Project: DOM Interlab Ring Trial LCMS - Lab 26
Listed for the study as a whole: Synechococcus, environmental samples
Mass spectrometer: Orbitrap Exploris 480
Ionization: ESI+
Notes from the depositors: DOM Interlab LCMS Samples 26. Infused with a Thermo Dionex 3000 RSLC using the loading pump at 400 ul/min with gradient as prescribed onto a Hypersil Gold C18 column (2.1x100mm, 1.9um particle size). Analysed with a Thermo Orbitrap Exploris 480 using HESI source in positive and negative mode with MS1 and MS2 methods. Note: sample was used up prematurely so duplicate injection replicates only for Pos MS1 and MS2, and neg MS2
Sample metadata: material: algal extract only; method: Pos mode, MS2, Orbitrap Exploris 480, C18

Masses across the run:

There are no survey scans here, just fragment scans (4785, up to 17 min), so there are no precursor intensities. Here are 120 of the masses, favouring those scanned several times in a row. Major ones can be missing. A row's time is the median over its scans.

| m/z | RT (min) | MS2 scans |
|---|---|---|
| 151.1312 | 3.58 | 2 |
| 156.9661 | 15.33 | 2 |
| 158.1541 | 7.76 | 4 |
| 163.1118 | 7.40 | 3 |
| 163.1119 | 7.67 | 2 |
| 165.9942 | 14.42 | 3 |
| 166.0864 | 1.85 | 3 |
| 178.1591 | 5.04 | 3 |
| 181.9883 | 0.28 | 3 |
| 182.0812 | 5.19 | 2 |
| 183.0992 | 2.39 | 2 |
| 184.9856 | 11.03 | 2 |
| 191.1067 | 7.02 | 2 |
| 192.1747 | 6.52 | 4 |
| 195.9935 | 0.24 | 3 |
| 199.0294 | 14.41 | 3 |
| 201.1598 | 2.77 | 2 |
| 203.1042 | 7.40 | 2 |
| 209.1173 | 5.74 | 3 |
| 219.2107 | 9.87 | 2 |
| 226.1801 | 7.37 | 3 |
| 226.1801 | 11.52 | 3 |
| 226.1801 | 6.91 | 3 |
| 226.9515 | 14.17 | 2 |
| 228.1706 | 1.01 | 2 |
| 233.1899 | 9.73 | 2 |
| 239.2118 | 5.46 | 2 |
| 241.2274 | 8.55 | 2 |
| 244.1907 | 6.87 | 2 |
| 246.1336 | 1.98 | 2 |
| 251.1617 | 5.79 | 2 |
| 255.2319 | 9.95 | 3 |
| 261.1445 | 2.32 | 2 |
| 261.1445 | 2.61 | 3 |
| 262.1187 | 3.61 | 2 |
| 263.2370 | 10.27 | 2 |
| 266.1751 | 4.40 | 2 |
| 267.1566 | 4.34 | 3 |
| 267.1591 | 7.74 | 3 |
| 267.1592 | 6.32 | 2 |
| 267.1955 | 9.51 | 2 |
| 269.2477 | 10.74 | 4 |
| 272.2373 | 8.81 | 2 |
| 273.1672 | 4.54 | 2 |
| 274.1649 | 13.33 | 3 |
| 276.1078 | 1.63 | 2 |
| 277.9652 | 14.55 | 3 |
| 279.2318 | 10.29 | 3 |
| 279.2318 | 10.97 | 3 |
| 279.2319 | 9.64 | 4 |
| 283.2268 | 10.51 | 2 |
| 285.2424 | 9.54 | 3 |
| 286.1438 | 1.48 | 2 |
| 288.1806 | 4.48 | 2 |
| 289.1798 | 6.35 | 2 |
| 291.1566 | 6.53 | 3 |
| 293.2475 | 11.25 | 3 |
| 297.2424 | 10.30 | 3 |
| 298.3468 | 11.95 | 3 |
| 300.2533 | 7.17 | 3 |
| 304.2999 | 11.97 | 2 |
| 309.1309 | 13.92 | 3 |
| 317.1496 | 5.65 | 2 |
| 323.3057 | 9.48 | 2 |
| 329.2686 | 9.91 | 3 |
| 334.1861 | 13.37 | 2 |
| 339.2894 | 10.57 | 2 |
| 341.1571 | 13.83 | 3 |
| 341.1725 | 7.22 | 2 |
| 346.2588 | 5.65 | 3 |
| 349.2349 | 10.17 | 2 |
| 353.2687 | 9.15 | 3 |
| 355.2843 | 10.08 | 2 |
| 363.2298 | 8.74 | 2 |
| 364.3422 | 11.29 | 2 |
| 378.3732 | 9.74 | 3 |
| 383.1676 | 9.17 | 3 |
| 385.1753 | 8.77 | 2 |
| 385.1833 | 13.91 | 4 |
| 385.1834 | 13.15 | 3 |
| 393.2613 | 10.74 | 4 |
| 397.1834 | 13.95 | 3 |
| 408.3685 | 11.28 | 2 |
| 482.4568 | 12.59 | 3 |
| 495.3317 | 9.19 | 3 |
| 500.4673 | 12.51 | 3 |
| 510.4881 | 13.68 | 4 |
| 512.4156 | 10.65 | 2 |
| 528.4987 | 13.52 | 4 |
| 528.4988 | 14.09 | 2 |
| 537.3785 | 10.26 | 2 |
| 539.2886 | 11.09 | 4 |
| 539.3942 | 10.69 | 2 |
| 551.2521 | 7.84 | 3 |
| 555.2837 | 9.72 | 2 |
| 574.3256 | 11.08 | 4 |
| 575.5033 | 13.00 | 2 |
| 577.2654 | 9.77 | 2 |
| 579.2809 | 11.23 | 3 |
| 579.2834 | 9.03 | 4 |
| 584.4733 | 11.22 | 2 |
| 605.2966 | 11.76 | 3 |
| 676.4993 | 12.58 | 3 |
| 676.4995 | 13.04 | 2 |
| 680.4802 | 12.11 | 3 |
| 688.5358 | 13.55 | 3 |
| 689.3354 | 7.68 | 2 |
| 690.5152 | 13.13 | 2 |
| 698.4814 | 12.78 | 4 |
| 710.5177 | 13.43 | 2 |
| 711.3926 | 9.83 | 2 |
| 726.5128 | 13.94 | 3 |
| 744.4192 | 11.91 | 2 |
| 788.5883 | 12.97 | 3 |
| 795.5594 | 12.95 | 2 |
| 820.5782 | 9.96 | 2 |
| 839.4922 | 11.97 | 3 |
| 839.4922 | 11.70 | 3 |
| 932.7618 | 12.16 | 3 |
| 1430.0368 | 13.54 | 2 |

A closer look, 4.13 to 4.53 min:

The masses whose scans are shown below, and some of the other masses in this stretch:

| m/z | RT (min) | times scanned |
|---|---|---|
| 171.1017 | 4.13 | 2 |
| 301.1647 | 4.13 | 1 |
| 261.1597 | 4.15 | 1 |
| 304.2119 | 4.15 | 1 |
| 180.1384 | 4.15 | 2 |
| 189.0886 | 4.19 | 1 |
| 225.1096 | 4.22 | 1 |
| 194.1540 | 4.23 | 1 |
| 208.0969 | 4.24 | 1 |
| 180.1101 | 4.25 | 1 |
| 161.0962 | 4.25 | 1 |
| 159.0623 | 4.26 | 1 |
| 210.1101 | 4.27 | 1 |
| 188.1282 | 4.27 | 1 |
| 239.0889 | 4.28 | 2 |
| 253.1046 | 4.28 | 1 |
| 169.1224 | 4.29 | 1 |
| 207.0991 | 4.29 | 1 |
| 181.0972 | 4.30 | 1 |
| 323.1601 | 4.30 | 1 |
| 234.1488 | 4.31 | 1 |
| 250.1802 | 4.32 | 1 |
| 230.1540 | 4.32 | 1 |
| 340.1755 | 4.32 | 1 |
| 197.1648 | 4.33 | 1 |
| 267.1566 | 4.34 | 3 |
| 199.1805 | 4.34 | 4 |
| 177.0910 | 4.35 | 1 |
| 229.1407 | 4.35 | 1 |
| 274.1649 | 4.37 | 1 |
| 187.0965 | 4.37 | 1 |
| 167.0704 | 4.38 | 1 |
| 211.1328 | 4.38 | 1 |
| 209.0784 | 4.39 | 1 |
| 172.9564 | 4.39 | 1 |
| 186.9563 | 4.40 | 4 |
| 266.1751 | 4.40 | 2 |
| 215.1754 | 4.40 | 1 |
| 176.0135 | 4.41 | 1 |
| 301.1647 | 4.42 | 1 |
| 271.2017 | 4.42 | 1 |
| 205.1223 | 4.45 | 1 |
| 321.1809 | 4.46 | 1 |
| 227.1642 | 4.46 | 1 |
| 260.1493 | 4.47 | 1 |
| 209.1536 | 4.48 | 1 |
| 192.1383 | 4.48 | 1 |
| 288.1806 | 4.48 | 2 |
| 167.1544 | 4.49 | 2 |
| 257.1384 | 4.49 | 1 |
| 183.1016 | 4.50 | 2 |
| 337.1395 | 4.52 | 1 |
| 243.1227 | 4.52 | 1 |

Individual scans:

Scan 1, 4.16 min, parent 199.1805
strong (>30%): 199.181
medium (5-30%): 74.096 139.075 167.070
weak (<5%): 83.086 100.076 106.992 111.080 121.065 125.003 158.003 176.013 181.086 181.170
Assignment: Composition C11H23N2O+; not identified further. This scan alone may not settle the call.

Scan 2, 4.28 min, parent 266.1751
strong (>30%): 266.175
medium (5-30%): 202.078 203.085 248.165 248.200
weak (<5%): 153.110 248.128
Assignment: Best ion formula, uncertain: C15H24NO3+.

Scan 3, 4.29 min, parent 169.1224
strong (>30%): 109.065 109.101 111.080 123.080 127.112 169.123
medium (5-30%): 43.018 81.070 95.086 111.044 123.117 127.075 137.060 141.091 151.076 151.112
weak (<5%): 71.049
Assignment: Composition C10H17O2+; not identified further. Estimated probability 1.00.
Annotated peaks: 169.123 precursor; 151.112 C10H15O+ (loss of H2O); 141.091 C8H13O2+ (loss of C2H4); 127.112 C8H15O+ (loss of C2H2O); 127.075 C7H11O2+ (loss of C3H6); 123.117 C9H15+ (loss of CH2O2); 123.080 C8H11O+ (loss of C2H6O); 111.080 C7H11O+ (loss of C3H6O); 111.044 C6H7O2+ (loss of C4H10); 109.101 C8H13+ (loss of C2H4O2); 109.065 C7H9O+ (loss of C3H8O); 95.086 C7H11+ (loss of C3H6O2); 81.070 C6H9+ (loss of C4H8O2); 71.049 C4H7O+ (loss of C6H10O); 43.018 C2H3O+ (loss of C8H14O)

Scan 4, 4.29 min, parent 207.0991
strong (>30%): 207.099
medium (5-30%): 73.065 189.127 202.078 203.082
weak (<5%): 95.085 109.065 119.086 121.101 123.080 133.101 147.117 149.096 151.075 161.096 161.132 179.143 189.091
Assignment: Best ion formula, uncertain: C10H16NaO3+. This scan alone may not settle the call.

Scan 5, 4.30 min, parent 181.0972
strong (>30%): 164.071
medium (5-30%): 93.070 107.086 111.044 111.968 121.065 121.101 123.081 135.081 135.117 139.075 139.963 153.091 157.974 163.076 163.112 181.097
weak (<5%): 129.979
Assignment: Composition C9H13N2O2+; not identified further. Estimated probability 1.00.
Annotated peaks: 181.097 precursor; 164.071 C9H10NO2+ (loss of NH3); 139.075 C8H11O2+ (loss of CH2N2); 123.081 C8H11O+ (loss of CH2N2O); 121.065 C8H9O+ (loss of CH4N2O); 111.044 C6H7O2+ (loss of C3H6N2); 107.086 C8H11+ (loss of CH2N2O2); 93.070 C7H9+ (loss of C2H4N2O2)

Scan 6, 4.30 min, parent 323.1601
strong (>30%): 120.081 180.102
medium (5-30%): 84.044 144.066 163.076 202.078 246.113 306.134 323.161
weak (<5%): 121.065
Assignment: Composition C16H23N2O5+; not identified further. Estimated probability 1.00. Likely class: Carboxylic acids and derivatives.
Annotated peaks: 323.161 precursor; 306.134 C16H20NO5+ (loss of NH3); 246.113 C14H16NO3+ (loss of C2H7NO2); 180.102 C10H14NO2+ (loss of C6H9NO3); 163.076 C10H11O2+ (loss of C6H12N2O3); 144.066 C6H10NO3+ (loss of C10H13NO2); 121.065 C8H9O+; 120.081 C8H10N+; 84.044 C4H6NO+

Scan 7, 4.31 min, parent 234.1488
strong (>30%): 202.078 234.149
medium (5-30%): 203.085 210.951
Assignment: Best ion formula, uncertain: C14H20NO2+. This ion alone may not settle the call.

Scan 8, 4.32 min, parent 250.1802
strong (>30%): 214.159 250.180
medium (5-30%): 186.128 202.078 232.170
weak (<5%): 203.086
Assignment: C15H24NO2+; most likely C15H23NO2 as [M+H]+. No structure assigned. Estimated probability 0.93.
Annotated peaks: 250.180 precursor; 232.170 C15H22NO+ (loss of H2O); 214.159 C15H20N+ (loss of 2 H2O); 186.128 C13H16N+

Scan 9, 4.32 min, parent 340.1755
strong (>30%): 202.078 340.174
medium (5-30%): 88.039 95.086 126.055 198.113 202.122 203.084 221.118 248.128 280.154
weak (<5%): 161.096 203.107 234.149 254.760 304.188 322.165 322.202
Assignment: Composition C17H26NO6+; not identified further. This scan alone may not settle the call.

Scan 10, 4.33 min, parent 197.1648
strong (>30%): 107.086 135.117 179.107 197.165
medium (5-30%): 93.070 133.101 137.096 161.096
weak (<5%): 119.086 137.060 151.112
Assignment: Best ion formula, uncertain: C11H21N2O+.

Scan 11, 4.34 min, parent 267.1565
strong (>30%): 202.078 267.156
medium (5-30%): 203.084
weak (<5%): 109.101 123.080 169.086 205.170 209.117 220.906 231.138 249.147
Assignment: Best ion formula, uncertain: C13H24NaO4+. This spectrum alone may not be enough to confirm it.

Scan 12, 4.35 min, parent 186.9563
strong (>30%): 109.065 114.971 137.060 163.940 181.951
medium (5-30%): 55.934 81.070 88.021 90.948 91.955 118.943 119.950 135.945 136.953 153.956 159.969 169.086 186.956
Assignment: Reads as inorganic or metal-containing ion. Estimated probability 0.80.

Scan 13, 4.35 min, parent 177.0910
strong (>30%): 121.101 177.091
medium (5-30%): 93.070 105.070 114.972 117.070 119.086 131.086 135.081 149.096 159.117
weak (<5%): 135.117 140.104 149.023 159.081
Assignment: Composition C11H13O2+; not identified further. Estimated probability 0.98.
Annotated peaks: 177.091 precursor; 159.081 C11H11O+ (loss of H2O); 149.096 C10H13O+ (loss of CO); 135.081 C9H11O+ (loss of C2H2O); 131.086 C10H11+ (loss of CH2O2); 121.101 C9H13+ (loss of C2O2); 119.086 C9H11+ (loss of C2H2O2); 117.070 C9H9+ (loss of C2H4O2); 105.070 C8H9+ (loss of C3H4O2); 93.070 C7H9+ (loss of C4H4O2)

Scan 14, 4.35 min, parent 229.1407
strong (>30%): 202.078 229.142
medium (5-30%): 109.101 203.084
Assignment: Best ion formula, uncertain: C10H22NaO4+. This ion alone may not settle the call. Some main peaks are unassigned, so the spectrum may be mixed.

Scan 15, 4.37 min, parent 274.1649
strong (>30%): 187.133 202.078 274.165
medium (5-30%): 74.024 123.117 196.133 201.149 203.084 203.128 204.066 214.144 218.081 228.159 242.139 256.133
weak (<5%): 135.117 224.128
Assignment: C13H24NO5+; most likely C13H23NO5 as [M+H]+. No structure assigned. Estimated probability 0.74.
Annotated peaks: 274.165 precursor; 242.139 C12H20NO4+ (loss of CH4O); 228.159 C12H22NO3+ (loss of CH2O2); 224.128 C12H18NO3+; 214.144 C11H20NO3+ (loss of C2H4O2); 203.128 C10H19O4+ (loss of C3H5NO); 201.149 C11H21O3+ (loss of C2H3NO2); 196.133 C11H18NO2+ (loss of C2H6O3); 187.133 C10H19O3+ (loss of C3H5NO2); 135.117 C10H15+ (loss of C3H9NO5); 123.117 C9H15+ (loss of C4H9NO5); 74.024 C2H4NO2+

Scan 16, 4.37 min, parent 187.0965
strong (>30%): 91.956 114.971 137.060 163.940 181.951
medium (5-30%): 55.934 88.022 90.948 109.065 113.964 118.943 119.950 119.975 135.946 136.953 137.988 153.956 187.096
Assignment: Composition C9H15O4+; not identified further. This scan alone may not settle the call. Some main peaks are unassigned, so the spectrum may be mixed.

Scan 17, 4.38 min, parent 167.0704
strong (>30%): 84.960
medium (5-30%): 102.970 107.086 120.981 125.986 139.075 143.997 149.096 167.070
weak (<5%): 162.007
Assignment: C9H11O3+; most likely C9H10O3 as [M+H]+. No structure assigned. Some main peaks are unassigned, so the spectrum may be mixed.

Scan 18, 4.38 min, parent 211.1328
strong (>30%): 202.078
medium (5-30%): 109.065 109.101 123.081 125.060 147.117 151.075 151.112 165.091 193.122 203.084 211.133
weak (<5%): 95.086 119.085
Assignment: C12H19O3+; most likely C12H18O3 as [M+H]+. No structure assigned. Some main peaks are unassigned, so the spectrum may be mixed.

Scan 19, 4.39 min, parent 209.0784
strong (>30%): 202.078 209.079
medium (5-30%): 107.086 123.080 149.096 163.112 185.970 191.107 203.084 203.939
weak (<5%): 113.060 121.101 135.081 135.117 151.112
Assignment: Small ions: 123.080 C8H11O+, 107.086 C8H11+.

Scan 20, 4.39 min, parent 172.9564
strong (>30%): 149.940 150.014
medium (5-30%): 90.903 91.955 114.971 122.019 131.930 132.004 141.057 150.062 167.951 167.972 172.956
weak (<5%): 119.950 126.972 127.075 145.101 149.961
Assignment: Reads as inorganic or metal-containing ion. Estimated probability 0.80.

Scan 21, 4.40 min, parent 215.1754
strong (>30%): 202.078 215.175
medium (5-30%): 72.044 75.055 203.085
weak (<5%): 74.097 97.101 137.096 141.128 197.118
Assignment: Best ion formula, uncertain: C11H23N2O2+. This ion alone may not settle the call.

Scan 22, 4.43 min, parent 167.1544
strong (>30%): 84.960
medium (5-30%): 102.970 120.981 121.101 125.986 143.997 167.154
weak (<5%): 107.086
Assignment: Reads as inorganic or metal-containing ion. This scan alone may not settle the call. Estimated probability 0.78.

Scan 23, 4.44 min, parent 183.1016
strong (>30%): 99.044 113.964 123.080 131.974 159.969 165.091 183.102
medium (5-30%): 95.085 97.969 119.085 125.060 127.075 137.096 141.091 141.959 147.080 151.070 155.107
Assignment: C10H15O3+; most likely C10H14O3 as [M+H]+. No structure assigned. Estimated probability 0.83.
Annotated peaks: 183.102 precursor; 165.091 C10H13O2+ (loss of H2O); 155.107 C9H15O2+ (loss of CO); 147.080 C10H11O+ (loss of 2 H2O); 141.091 C8H13O2+ (loss of C2H2O); 137.096 C9H13O+ (loss of CH2O2); 127.075 C7H11O2+ (loss of C3H4O); 125.060 C7H9O2+ (loss of C3H6O); 123.080 C8H11O+ (loss of C2H4O2); 119.085 C9H11+ (loss of CH2O2 + H2O); 99.044 C5H7O2+ (loss of C5H8O); 95.085 C7H11+ (loss of C3H4O3)

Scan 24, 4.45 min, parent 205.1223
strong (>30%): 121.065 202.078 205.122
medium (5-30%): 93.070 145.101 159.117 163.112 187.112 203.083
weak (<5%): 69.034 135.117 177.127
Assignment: Composition C13H17O2+; not identified further.

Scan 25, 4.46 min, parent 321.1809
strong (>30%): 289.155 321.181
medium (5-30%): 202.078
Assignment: C17H25N2O4+; most likely C17H24N2O4 as [M+H]+. No structure assigned. Estimated probability 0.90.
Annotated peaks: 321.181 precursor; 289.155 C16H21N2O3+ (loss of CH4O)

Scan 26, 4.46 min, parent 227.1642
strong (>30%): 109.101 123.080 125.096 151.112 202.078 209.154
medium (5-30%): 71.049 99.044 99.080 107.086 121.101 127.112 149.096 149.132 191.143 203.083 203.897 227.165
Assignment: C13H23O3+; most likely C13H22O3 as [M+H]+. No structure assigned. Estimated probability 0.96.
Annotated peaks: 227.165 precursor; 209.154 C13H21O2+ (loss of H2O); 191.143 C13H19O+ (loss of 2 H2O); 151.112 C10H15O+ (loss of C3H8O2); 149.132 C11H17+ (loss of C2H6O3); 149.096 C10H13O+; 127.112 C8H15O+ (loss of C5H8O2); 125.096 C8H13O+ (loss of C5H10O2); 123.080 C8H11O+ (loss of C5H12O2); 121.101 C9H13+ (loss of C4H10O3); 109.101 C8H13+ (loss of C5H10O3); 107.086 C8H11+ (loss of C5H12O3); 99.080 C6H11O+ (loss of C7H12O2); 99.044 C5H7O2+ (loss of C8H16O); 71.049 C4H7O+ (loss of C9H16O2)

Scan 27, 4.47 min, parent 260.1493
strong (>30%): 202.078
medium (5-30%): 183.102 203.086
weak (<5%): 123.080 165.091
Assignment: Composition C12H22NO5+; not identified further. This scan alone may not settle the call. Some main peaks are unassigned, so the spectrum may be mixed.

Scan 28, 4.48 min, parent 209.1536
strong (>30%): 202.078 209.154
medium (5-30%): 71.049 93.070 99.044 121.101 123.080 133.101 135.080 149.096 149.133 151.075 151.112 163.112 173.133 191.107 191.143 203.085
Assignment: C13H21O2+; most likely C13H20O2 as [M+H]+. No structure assigned.

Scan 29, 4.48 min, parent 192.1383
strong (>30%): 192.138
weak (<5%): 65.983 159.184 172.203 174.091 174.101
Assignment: Best ion formula, uncertain: C12H18NO+.

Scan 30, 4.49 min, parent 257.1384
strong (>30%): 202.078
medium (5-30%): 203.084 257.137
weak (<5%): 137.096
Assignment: Composition C13H21O5+; not identified further. This ion alone may not settle the call. Some main peaks are unassigned, so the spectrum may be mixed.

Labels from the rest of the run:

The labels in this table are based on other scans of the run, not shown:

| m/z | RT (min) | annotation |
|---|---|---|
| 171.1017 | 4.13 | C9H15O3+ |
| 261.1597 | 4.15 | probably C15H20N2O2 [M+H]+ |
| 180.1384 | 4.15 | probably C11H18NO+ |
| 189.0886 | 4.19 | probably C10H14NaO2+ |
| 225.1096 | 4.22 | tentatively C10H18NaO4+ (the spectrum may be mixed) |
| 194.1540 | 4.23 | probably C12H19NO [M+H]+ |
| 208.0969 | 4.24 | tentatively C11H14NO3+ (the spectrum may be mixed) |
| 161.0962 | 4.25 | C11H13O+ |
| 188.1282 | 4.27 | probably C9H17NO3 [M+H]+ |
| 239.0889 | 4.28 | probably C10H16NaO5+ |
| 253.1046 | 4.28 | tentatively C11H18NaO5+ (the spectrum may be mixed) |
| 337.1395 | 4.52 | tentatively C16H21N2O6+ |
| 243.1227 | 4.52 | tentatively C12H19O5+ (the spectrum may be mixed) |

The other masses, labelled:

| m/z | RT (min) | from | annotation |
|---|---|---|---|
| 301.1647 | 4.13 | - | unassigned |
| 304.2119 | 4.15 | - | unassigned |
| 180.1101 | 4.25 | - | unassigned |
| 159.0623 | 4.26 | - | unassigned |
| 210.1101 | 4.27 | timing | probably [M+Na]+ of the molecule that gives 188.1282 (C9H17NO3) |
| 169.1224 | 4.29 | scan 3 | C10H17O2+ |
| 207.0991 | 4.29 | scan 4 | tentatively C10H16NaO3+ |
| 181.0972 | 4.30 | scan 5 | C9H13N2O2+ |
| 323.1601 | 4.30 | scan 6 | C16H23N2O5+ |
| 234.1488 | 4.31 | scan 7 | tentatively C14H20NO2+ |
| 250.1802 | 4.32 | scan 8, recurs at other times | probably C15H23NO2 [M+H]+ (perhaps background, or a peak's tail) |
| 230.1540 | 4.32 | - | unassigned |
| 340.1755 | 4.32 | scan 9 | probably C17H26NO6+ |
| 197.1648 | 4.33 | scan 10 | tentatively C11H21N2O+ |
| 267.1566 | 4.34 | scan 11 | tentatively C13H24NaO4+ |
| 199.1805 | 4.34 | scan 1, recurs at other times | probably C11H23N2O+ (perhaps background, or a peak's tail) |
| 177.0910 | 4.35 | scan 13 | C11H13O2+ |
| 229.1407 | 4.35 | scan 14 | tentatively C10H22NaO4+ (the spectrum may be mixed) |
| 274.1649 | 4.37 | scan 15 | probably C13H23NO5 [M+H]+ |
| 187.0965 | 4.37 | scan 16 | probably C9H15O4+ (the spectrum may be mixed) |
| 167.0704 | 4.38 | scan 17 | probably C9H10O3 [M+H]+ (the spectrum may be mixed) |
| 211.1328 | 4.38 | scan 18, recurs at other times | probably C12H18O3 [M+H]+ (the spectrum may be mixed) (perhaps background, or a peak's tail) |
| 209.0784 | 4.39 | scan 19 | unassigned |
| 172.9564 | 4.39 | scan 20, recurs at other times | probably an inorganic or metal-containing ion (perhaps background, or a peak's tail) |
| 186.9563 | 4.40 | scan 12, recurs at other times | probably an inorganic or metal-containing ion (perhaps background, or a peak's tail) |
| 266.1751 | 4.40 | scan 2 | tentatively C15H24NO3+ |
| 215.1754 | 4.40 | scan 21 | tentatively C11H23N2O2+ |
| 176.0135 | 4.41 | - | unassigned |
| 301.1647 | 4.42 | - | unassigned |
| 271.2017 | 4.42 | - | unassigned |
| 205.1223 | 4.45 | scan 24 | probably C13H17O2+ |
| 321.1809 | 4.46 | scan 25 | probably C17H24N2O4 [M+H]+ |
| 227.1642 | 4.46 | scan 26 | probably C13H22O3 [M+H]+ |
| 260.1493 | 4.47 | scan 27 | probably C12H22NO5+ (the spectrum may be mixed) |
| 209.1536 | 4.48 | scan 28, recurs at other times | probably C13H20O2 [M+H]+ (perhaps background, or a peak's tail) |
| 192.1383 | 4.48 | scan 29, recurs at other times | tentatively C12H18NO+ (perhaps background, or a peak's tail) |
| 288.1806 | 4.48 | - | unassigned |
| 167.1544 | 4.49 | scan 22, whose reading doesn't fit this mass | unassigned |
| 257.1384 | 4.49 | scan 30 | probably C13H21O5+ (the spectrum may be mixed) |
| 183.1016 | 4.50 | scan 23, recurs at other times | probably C10H14O3 [M+H]+ (perhaps background, or a peak's tail) |

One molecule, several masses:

- At 4.27 min, 2 masses probably come from one molecule, C9H17NO3: 188.1282 [M+H]+ and 210.1101 [M+Na]+.